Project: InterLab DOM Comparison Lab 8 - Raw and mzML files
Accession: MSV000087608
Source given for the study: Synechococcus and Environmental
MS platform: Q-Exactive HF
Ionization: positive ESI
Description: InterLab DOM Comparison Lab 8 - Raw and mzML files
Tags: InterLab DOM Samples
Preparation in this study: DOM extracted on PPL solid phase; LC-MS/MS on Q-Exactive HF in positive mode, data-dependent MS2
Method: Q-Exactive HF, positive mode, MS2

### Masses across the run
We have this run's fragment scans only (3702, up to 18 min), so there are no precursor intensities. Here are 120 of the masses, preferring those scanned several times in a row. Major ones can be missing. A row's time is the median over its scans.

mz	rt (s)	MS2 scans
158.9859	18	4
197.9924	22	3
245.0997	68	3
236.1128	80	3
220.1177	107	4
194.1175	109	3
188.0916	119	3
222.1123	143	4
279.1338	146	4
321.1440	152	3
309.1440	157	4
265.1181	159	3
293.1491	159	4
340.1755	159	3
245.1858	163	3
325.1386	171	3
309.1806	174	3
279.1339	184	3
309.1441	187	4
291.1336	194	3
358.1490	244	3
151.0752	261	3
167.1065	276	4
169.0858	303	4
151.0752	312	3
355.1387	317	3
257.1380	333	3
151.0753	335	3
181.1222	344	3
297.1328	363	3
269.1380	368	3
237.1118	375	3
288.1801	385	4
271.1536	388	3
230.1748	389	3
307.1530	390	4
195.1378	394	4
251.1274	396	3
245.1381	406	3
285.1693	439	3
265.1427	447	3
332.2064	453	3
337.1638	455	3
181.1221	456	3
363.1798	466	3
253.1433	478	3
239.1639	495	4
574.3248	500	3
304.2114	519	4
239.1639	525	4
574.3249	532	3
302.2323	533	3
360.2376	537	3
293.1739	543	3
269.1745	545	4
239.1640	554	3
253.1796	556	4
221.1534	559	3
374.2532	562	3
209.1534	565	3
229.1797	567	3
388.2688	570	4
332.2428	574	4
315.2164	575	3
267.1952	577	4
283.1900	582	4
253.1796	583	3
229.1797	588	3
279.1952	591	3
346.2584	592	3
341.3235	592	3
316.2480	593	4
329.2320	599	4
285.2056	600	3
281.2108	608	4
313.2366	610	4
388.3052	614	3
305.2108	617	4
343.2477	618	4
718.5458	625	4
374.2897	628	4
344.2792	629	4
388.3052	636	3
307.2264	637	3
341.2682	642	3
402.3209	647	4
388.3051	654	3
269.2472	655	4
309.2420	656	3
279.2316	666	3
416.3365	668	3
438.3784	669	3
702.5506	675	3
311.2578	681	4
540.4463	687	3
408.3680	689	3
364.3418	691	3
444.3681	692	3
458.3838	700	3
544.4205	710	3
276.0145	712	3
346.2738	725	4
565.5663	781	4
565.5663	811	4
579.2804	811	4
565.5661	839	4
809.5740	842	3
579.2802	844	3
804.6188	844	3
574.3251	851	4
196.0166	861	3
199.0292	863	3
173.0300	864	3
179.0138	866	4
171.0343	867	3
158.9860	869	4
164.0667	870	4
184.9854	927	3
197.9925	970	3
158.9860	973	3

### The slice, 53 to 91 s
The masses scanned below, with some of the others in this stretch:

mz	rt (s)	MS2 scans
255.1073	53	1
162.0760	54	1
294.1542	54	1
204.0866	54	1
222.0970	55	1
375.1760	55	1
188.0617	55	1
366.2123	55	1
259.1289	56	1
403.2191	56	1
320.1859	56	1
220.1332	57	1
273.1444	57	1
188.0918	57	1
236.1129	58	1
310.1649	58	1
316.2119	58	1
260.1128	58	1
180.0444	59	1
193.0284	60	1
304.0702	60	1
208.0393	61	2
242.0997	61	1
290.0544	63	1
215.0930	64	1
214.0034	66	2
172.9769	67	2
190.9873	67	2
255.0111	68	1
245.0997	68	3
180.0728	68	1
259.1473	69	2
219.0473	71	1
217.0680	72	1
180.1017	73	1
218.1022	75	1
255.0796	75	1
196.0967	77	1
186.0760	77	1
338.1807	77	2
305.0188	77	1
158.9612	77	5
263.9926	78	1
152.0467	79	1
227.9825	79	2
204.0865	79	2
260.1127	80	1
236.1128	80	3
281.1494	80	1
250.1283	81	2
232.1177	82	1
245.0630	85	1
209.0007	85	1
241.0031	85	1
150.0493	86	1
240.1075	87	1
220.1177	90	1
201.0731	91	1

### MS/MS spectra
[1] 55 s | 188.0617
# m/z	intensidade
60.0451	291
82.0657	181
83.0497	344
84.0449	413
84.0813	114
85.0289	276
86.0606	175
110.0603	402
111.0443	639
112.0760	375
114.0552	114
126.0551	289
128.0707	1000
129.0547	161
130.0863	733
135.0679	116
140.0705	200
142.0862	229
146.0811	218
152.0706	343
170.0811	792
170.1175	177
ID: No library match. Formula: undetermined. Small ions: 142.0862 C7H12NO2+, 140.0705 C7H10NO2+, 128.0707 C6H10NO2+, 126.0551 C6H8NO2+, 114.0552 C5H8NO2+, 112.0760 C6H10NO+, 111.0443 C6H7O2+, 110.0603 C6H8NO+.

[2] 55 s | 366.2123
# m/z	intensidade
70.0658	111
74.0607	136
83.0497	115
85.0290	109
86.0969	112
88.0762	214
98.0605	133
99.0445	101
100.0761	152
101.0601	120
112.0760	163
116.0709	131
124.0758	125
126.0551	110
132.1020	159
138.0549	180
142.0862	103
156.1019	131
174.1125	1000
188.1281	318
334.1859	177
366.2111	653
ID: C16H32NO8+; most likely C16H31NO8 as [M+H]+. No structure assigned. Likely class: Organooxygen compounds.
Assigned peaks:
70.0658 = C4H8N+
74.0607 = C3H8NO+
83.0497 = C5H7O+
85.0290 = C4H5O2+
86.0969 = C5H12N+
88.0762 = C4H10NO+
98.0605 = C5H8NO+
99.0445 = C5H7O2+
100.0761 = C5H10NO+
101.0601 = C5H9O2+
112.0760 = C6H10NO+
116.0709 = C5H10NO2+
124.0758 = C7H10NO+
126.0551 = C6H8NO2+
132.1020 = C6H14NO2+
138.0549 = C7H8NO2+
142.0862 = C7H12NO2+
156.1019 = C8H14NO2+
174.1125 = C8H16NO3+
188.1281 = C9H18NO3+
334.1859 = C15H28NO7+
366.2111 = precursor

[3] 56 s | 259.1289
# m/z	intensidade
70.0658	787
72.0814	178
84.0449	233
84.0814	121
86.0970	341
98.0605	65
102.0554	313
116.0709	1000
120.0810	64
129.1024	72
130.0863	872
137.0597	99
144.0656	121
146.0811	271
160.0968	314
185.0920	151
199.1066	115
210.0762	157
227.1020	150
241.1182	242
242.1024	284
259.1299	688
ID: C11H19N2O5+; most likely C11H18N2O5 as [M+H]+. No structure assigned.
Assigned peaks:
70.0658 = C4H8N+
72.0814 = C4H10N+
84.0449 = C4H6NO+
84.0814 = C5H10N+
86.0970 = C5H12N+
98.0605 = C5H8NO+
102.0554 = C4H8NO2+
116.0709 = C5H10NO2+
120.0810 = C8H10N+
129.1024 = C6H13N2O+
130.0863 = C6H12NO2+
137.0597 = C8H9O2+
144.0656 = C6H10NO3+
146.0811 = C6H12NO3+
160.0968 = C7H14NO3+
185.0920 = C8H13N2O3+
210.0762 = C10H12NO4+
241.1182 = C11H17N2O4+
242.1024 = C11H16NO5+
259.1299 = precursor

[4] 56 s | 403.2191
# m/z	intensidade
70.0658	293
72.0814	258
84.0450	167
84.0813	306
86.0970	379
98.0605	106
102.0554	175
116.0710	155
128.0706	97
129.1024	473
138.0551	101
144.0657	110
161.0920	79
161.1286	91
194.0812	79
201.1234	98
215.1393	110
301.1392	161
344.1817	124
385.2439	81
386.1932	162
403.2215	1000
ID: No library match. Tentative formulas, best first: C17H31N4O7+ 0.61. If right, neutral C17H30N4O7, [M+H]+. Under C17H31N4O7+: assigned product ions: 386.1932 C17H28N3O7+, 344.1817 C15H26N3O6+, 301.1392 C13H21N2O6+, 215.1393 C10H19N2O3+, 201.1234 C9H17N2O3+, 194.0812 C10H12NO3+, 161.1286 C7H17N2O2+, 161.0920 C6H13N2O3+, 144.0657 C6H10NO3+, 138.0551 C7H8NO2+, 129.1024 C6H13N2O+, 128.0706 C6H10NO2+, 116.0710 C5H10NO2+, 102.0554 C4H8NO2+, 98.0605 C5H8NO+, 86.0970 C5H12N+, 84.0813 C5H10N+, 84.0450 C4H6NO+, 72.0814 C4H10N+, 70.0658 C4H8N+. Precursor loses NH3 to 386.1932.

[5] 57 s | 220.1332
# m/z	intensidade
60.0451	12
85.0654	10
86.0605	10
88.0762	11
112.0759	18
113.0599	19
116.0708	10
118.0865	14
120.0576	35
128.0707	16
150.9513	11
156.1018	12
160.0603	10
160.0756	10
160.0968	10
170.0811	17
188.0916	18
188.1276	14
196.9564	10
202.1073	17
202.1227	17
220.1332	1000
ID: Tentative composition C13H18NO2+.
Assigned peaks:
60.0451 = C2H6NO+
85.0654 = C5H9O+
86.0605 = C4H8NO+
88.0762 = C4H10NO+
112.0759 = C6H10NO+
113.0599 = C6H9O2+
116.0708 = C5H10NO2+
118.0865 = C5H12NO2+
120.0576 = C8H8O+•
128.0707 = C6H10NO2+
156.1018 = C8H14NO2+
160.0756 = C10H10NO+
202.1227 = C13H16NO+
220.1332 = precursor

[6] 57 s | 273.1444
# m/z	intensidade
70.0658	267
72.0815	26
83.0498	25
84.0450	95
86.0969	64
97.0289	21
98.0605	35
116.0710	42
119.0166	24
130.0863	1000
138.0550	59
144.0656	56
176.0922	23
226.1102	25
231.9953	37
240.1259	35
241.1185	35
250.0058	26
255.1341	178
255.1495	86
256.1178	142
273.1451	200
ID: C12H21N2O5+; most likely C12H20N2O5 as [M+H]+. No structure assigned. Likely class: Carboxylic acids and derivatives.
Assigned peaks:
70.0658 = C4H8N+
84.0450 = C4H6NO+
86.0969 = C5H12N+
116.0710 = C5H10NO2+
130.0863 = C6H12NO2+
138.0550 = C7H8NO2+
144.0656 = C6H10NO3+
255.1341 = C12H19N2O4+
256.1178 = C12H18NO5+
273.1451 = precursor
Possible structures for C12H20N2O5 [M+H]+ (probability):
0.17 COC(=O)C(N)CCC(=O)N1CCCC1C(=O)OC (in silico)
0.83 not listed

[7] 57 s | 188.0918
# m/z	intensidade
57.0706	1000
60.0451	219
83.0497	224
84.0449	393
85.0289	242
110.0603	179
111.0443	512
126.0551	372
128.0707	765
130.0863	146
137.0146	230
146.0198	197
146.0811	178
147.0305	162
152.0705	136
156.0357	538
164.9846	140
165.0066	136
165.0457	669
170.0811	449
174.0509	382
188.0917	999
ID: The ion is C8H14NO4+.
Assigned peaks:
57.0706 = C4H9+
60.0451 = C2H6NO+
83.0497 = C5H7O+
84.0449 = C4H6NO+
85.0289 = C4H5O2+
110.0603 = C6H8NO+
111.0443 = C6H7O2+
126.0551 = C6H8NO2+
128.0707 = C6H10NO2+
130.0863 = C6H12NO2+
146.0811 = C6H12NO3+
152.0705 = C8H10NO2+
170.0811 = C8H12NO3+
188.0917 = precursor

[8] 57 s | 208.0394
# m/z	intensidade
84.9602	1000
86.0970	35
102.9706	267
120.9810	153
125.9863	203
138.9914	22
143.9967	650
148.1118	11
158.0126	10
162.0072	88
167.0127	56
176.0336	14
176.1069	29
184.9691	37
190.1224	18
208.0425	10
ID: Likely calcium adduct ion: CaC7H10N3O2+.

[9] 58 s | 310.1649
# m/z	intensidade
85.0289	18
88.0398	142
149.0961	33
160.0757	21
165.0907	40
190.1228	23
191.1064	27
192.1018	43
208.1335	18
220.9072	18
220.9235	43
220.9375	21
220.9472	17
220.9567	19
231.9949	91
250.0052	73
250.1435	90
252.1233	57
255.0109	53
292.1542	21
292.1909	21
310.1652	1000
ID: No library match. Formula: undetermined. Precursor loses H2O to 292.1542, C2H4O2 to 250.1435. Small ions: 160.0757 C10H10NO+, 149.0961 C10H13O+, 88.0398 C3H6NO2+, 85.0289 C4H5O2+.

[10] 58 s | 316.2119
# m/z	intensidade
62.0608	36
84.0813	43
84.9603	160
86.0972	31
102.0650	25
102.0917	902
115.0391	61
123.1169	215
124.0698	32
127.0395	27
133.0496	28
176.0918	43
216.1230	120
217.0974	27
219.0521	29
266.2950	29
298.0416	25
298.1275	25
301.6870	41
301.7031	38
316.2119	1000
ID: C16H30NO5+; most likely C16H29NO5 as [M+H]+. No structure assigned.
Assigned peaks:
62.0608 = C2H8NO+
84.0813 = C5H10N+
102.0917 = C5H12NO+
115.0391 = C5H7O3+
123.1169 = C9H15+
176.0918 = C7H14NO4+
216.1230 = C10H18NO4+
316.2119 = precursor

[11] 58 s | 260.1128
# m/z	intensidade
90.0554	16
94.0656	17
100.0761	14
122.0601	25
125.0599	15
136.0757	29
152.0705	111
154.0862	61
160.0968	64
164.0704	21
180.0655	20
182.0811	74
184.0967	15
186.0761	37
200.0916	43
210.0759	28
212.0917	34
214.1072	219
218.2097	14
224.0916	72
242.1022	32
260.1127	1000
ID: C11H18NO6+; most likely C11H17NO6 as [M+H]+. No structure assigned. Likely class: Carboxylic acids and derivatives.
Assigned peaks:
90.0554 = C3H8NO2+
94.0656 = C6H8N+
100.0761 = C5H10NO+
122.0601 = C7H8NO+
125.0599 = C7H9O2+
136.0757 = C8H10NO+
152.0705 = C8H10NO2+
154.0862 = C8H12NO2+
160.0968 = C7H14NO3+
164.0704 = C9H10NO2+
180.0655 = C9H10NO3+
182.0811 = C9H12NO3+
184.0967 = C9H14NO3+
186.0761 = C8H12NO4+
200.0916 = C9H14NO4+
210.0759 = C10H12NO4+
212.0917 = C10H14NO4+
214.1072 = C10H16NO4+
224.0916 = C11H14NO4+
242.1022 = C11H16NO5+
260.1127 = precursor

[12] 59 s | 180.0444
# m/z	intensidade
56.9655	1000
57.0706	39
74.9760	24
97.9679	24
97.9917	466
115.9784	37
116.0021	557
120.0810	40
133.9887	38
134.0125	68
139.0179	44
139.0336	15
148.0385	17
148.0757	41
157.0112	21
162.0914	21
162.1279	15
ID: Likely calcium adduct ion: CaC6H10N3O+.

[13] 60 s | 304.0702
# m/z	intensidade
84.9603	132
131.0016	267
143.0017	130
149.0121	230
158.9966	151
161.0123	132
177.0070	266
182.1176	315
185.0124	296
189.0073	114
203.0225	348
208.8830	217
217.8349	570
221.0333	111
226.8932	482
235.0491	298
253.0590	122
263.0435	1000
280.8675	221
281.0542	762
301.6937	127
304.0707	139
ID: Reads as metal adduct ion.

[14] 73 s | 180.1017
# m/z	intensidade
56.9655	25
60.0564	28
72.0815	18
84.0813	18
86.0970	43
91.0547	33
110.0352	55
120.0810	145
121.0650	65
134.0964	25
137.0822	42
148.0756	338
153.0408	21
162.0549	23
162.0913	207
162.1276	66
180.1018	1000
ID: C10H14NO2+; most likely C10H13NO2 as [M+H]+. No structure assigned.
Assigned peaks:
72.0815 = C4H10N+
84.0813 = C5H10N+
91.0547 = C7H7+
120.0810 = C8H10N+
121.0650 = C8H9O+
134.0964 = C9H12N+
148.0756 = C9H10NO+
162.0913 = C10H12NO+
180.1018 = precursor

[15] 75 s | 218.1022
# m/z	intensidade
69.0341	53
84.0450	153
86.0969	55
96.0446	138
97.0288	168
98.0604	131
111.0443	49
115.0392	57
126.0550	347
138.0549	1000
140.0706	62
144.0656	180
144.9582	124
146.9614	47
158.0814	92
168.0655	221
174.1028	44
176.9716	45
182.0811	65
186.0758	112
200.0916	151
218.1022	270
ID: The ion is C9H16NO5+. Likely class: Organooxygen compounds.
Assigned peaks:
69.0341 = C4H5O+
84.0450 = C4H6NO+
86.0969 = C5H12N+
96.0446 = C5H6NO+
97.0288 = C5H5O2+
98.0604 = C5H8NO+
111.0443 = C6H7O2+
115.0392 = C5H7O3+
126.0550 = C6H8NO2+
138.0549 = C7H8NO2+
140.0706 = C7H10NO2+
144.0656 = C6H10NO3+
158.0814 = C7H12NO3+
168.0655 = C8H10NO3+
182.0811 = C9H12NO3+
186.0758 = C8H12NO4+
200.0916 = C9H14NO4+
218.1022 = precursor

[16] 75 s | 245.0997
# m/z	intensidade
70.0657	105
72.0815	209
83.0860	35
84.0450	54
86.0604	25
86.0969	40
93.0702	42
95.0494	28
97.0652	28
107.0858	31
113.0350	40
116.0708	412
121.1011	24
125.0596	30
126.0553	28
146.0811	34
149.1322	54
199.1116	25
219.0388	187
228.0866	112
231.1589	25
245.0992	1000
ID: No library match. Formula: undetermined. Small ions: 126.0553 C6H8NO2+, 121.1011 C9H13+, 116.0708 C5H10NO2+, 113.0350 C4H5N2O2+, 107.0858 C8H11+, 95.0494 C6H7O+, 93.0702 C7H9+, 86.0969 C5H12N+, 86.0604 C4H8NO+, 84.0450 C4H6NO+, 83.0860 C6H11+, 70.0657 C4H8N+. Often a marker: 70.0657 (proline immonium); isomers are possible.

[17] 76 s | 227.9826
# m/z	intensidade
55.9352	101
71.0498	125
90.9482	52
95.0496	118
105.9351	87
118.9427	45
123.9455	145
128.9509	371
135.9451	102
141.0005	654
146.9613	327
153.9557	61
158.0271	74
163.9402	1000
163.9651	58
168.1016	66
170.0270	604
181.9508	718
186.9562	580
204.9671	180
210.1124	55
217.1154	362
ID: Reads as inorganic or metal-containing ion.

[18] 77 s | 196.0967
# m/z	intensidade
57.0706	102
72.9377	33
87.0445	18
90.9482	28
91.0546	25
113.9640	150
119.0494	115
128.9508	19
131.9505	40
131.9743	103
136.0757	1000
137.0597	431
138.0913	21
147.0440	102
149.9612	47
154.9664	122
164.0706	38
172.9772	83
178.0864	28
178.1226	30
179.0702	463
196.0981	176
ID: Formula C10H13NO3, ion [M+H]+. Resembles Tyrosine methyl ester (COC(=O)C(N)Cc1ccc(O)cc1) but not peak for peak; possibly an isomer. Belongs to Organic acids and derivatives > Carboxylic acids and derivatives.
Assigned peaks:
91.0546 = C7H7+
119.0494 = C8H7O+
136.0757 = C8H10NO+
137.0597 = C8H9O2+
147.0440 = C9H7O2+
179.0702 = C10H11O3+
196.0981 = precursor

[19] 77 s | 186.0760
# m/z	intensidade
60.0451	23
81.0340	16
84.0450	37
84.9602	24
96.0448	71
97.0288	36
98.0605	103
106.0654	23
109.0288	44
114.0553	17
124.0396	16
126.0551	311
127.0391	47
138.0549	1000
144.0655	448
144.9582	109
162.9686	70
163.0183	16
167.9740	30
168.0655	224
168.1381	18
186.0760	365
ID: The ion is C8H12NO4+. Likely class: Organooxygen compounds. May be an in-source fragment.
Assigned peaks:
96.0448 = C5H6NO+
98.0605 = C5H8NO+
109.0288 = C6H5O2+
126.0551 = C6H8NO2+
127.0391 = C6H7O3+
138.0549 = C7H8NO2+
144.0655 = C6H10NO3+
168.0655 = C8H10NO3+
186.0760 = precursor

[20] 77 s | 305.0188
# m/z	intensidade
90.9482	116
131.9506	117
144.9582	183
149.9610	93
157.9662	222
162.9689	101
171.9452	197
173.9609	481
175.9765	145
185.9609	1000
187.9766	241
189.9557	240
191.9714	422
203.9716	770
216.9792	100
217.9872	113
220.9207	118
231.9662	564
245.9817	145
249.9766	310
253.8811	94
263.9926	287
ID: Reads as inorganic or metal-containing ion.

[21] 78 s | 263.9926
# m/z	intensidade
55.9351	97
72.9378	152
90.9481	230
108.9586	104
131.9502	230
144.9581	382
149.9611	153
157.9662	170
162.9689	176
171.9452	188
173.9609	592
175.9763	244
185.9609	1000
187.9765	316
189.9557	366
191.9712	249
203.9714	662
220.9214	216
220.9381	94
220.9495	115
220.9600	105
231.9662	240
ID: Reads as inorganic or metal-containing ion.

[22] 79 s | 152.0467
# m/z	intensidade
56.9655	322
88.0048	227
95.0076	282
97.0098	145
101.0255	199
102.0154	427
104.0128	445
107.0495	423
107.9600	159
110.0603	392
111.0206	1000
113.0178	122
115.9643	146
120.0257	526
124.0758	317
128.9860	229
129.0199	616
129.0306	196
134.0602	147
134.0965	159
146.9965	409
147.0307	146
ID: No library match. Formula: undetermined. Small ions: 107.0495 C7H7O+.

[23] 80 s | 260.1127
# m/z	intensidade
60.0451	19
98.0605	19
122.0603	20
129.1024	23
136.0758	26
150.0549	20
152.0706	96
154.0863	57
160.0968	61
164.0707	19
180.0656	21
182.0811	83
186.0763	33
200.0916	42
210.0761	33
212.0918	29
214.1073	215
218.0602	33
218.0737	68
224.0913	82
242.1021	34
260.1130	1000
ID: C11H18NO6+; most likely C11H17NO6 as [M+H]+. No structure assigned.
Assigned peaks:
60.0451 = C2H6NO+
98.0605 = C5H8NO+
122.0603 = C7H8NO+
136.0758 = C8H10NO+
150.0549 = C8H8NO2+
152.0706 = C8H10NO2+
154.0863 = C8H12NO2+
160.0968 = C7H14NO3+
164.0707 = C9H10NO2+
180.0656 = C9H10NO3+
182.0811 = C9H12NO3+
186.0763 = C8H12NO4+
200.0916 = C9H14NO4+
210.0761 = C10H12NO4+
212.0918 = C10H14NO4+
214.1073 = C10H16NO4+
224.0913 = C11H14NO4+
242.1021 = C11H16NO5+
260.1130 = precursor

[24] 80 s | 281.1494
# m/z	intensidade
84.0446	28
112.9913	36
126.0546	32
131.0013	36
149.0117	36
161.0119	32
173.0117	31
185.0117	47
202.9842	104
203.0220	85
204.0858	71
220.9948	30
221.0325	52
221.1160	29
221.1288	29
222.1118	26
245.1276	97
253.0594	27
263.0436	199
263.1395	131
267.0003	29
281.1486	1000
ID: Tentative composition C14H21N2O4+. This spectrum alone may not be enough to confirm it.

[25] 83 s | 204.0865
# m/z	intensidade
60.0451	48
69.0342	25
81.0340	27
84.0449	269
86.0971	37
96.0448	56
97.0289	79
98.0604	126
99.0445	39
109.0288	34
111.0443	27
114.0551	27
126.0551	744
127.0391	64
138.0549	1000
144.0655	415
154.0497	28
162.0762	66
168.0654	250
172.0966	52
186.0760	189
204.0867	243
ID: The ion is C8H14NO5+. May be an in-source fragment.
Assigned peaks:
60.0451 = C2H6NO+
84.0449 = C4H6NO+
96.0448 = C5H6NO+
97.0289 = C5H5O2+
98.0604 = C5H8NO+
126.0551 = C6H8NO2+
127.0391 = C6H7O3+
138.0549 = C7H8NO2+
144.0655 = C6H10NO3+
162.0762 = C6H12NO4+
168.0654 = C8H10NO3+
186.0760 = C8H12NO4+
204.0867 = precursor

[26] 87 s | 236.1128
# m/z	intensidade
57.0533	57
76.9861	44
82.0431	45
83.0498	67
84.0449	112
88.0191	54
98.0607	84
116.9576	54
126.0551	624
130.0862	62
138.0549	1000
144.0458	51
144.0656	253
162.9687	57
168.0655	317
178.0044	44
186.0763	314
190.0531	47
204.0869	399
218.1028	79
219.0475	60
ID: Likely Methyl 2-acetamido-2-deoxy-glucopyranoside, COC1OC(CO)C(O)C(O)C1NC(C)=O or a close isomer (C9H17NO6, [M+H]+). Likely class: Organooxygen compounds.
Assigned peaks:
83.0498 = C5H7O+
84.0449 = C4H6NO+
98.0607 = C5H8NO+
126.0551 = C6H8NO2+
130.0862 = C6H12NO2+
138.0549 = C7H8NO2+
144.0656 = C6H10NO3+
168.0655 = C8H10NO3+
186.0763 = C8H12NO4+
204.0869 = C8H14NO5+
218.1028 = C9H16NO5+

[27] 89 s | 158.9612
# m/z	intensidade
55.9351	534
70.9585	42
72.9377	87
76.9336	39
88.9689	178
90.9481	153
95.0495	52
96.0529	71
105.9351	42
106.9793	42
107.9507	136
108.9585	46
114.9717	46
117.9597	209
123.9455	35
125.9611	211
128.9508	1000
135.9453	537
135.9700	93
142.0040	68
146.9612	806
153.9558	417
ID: Reads as inorganic or metal-containing ion.

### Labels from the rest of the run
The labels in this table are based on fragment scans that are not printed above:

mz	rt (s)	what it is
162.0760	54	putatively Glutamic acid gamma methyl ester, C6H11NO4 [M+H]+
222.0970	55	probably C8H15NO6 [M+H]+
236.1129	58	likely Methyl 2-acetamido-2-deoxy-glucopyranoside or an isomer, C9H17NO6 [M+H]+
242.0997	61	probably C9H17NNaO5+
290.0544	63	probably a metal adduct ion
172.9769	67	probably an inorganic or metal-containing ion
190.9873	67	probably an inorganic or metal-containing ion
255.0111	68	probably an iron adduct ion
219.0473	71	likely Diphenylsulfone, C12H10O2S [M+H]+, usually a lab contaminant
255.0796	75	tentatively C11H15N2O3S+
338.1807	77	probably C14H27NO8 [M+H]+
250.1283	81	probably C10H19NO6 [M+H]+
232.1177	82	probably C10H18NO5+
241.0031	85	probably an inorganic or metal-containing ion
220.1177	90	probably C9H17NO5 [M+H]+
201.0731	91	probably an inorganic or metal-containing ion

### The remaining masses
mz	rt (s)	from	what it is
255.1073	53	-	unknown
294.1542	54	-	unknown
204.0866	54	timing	probably [M+H-H2O]+ of the molecule that gives 222.0970 (C8H15NO6)
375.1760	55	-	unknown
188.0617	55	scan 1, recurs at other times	unknown (perhaps background, or a peak's tail)
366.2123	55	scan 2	probably C16H31NO8 [M+H]+
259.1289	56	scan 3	probably C11H18N2O5 [M+H]+
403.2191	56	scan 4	unknown
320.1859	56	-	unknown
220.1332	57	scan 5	tentatively C13H18NO2+
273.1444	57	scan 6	probably C12H20N2O5 [M+H]+
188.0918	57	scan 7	C8H14NO4+
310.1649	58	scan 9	unknown
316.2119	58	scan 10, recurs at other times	probably C16H29NO5 [M+H]+ (perhaps background, or a peak's tail)
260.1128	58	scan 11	probably C11H17NO6 [M+H]+
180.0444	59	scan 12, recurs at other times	probably a calcium adduct ion (perhaps background, or a peak's tail)
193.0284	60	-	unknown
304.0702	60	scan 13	probably a metal adduct ion
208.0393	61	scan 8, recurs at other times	probably a calcium adduct ion (perhaps background, or a peak's tail)
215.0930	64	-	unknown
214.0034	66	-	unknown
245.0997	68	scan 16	unknown
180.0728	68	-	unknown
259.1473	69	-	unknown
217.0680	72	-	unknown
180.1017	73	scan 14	probably C10H13NO2 [M+H]+
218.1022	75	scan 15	C9H16NO5+
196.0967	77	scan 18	tentatively Tyrosine methyl ester or an isomer, C10H13NO3 [M+H]+
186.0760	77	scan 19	C8H12NO4+
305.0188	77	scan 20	probably an inorganic or metal-containing ion
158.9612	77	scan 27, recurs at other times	probably an inorganic or metal-containing ion (perhaps background, or a peak's tail)
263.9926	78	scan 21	probably an inorganic or metal-containing ion
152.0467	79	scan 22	unknown
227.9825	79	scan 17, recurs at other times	probably an inorganic or metal-containing ion (perhaps background, or a peak's tail)
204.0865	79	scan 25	C8H14NO5+
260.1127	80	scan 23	probably C11H17NO6 [M+H]+
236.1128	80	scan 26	likely Methyl 2-acetamido-2-deoxy-glucopyranoside or an isomer, C9H17NO6 [M+H]+
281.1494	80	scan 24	tentatively C14H21N2O4+
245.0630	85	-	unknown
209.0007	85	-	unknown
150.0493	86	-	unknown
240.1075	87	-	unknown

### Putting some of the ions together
- At 55 s, 2 masses probably come from one molecule, C8H15NO6: 222.0970 [M+H]+ and 204.0866 [M+H-H2O]+.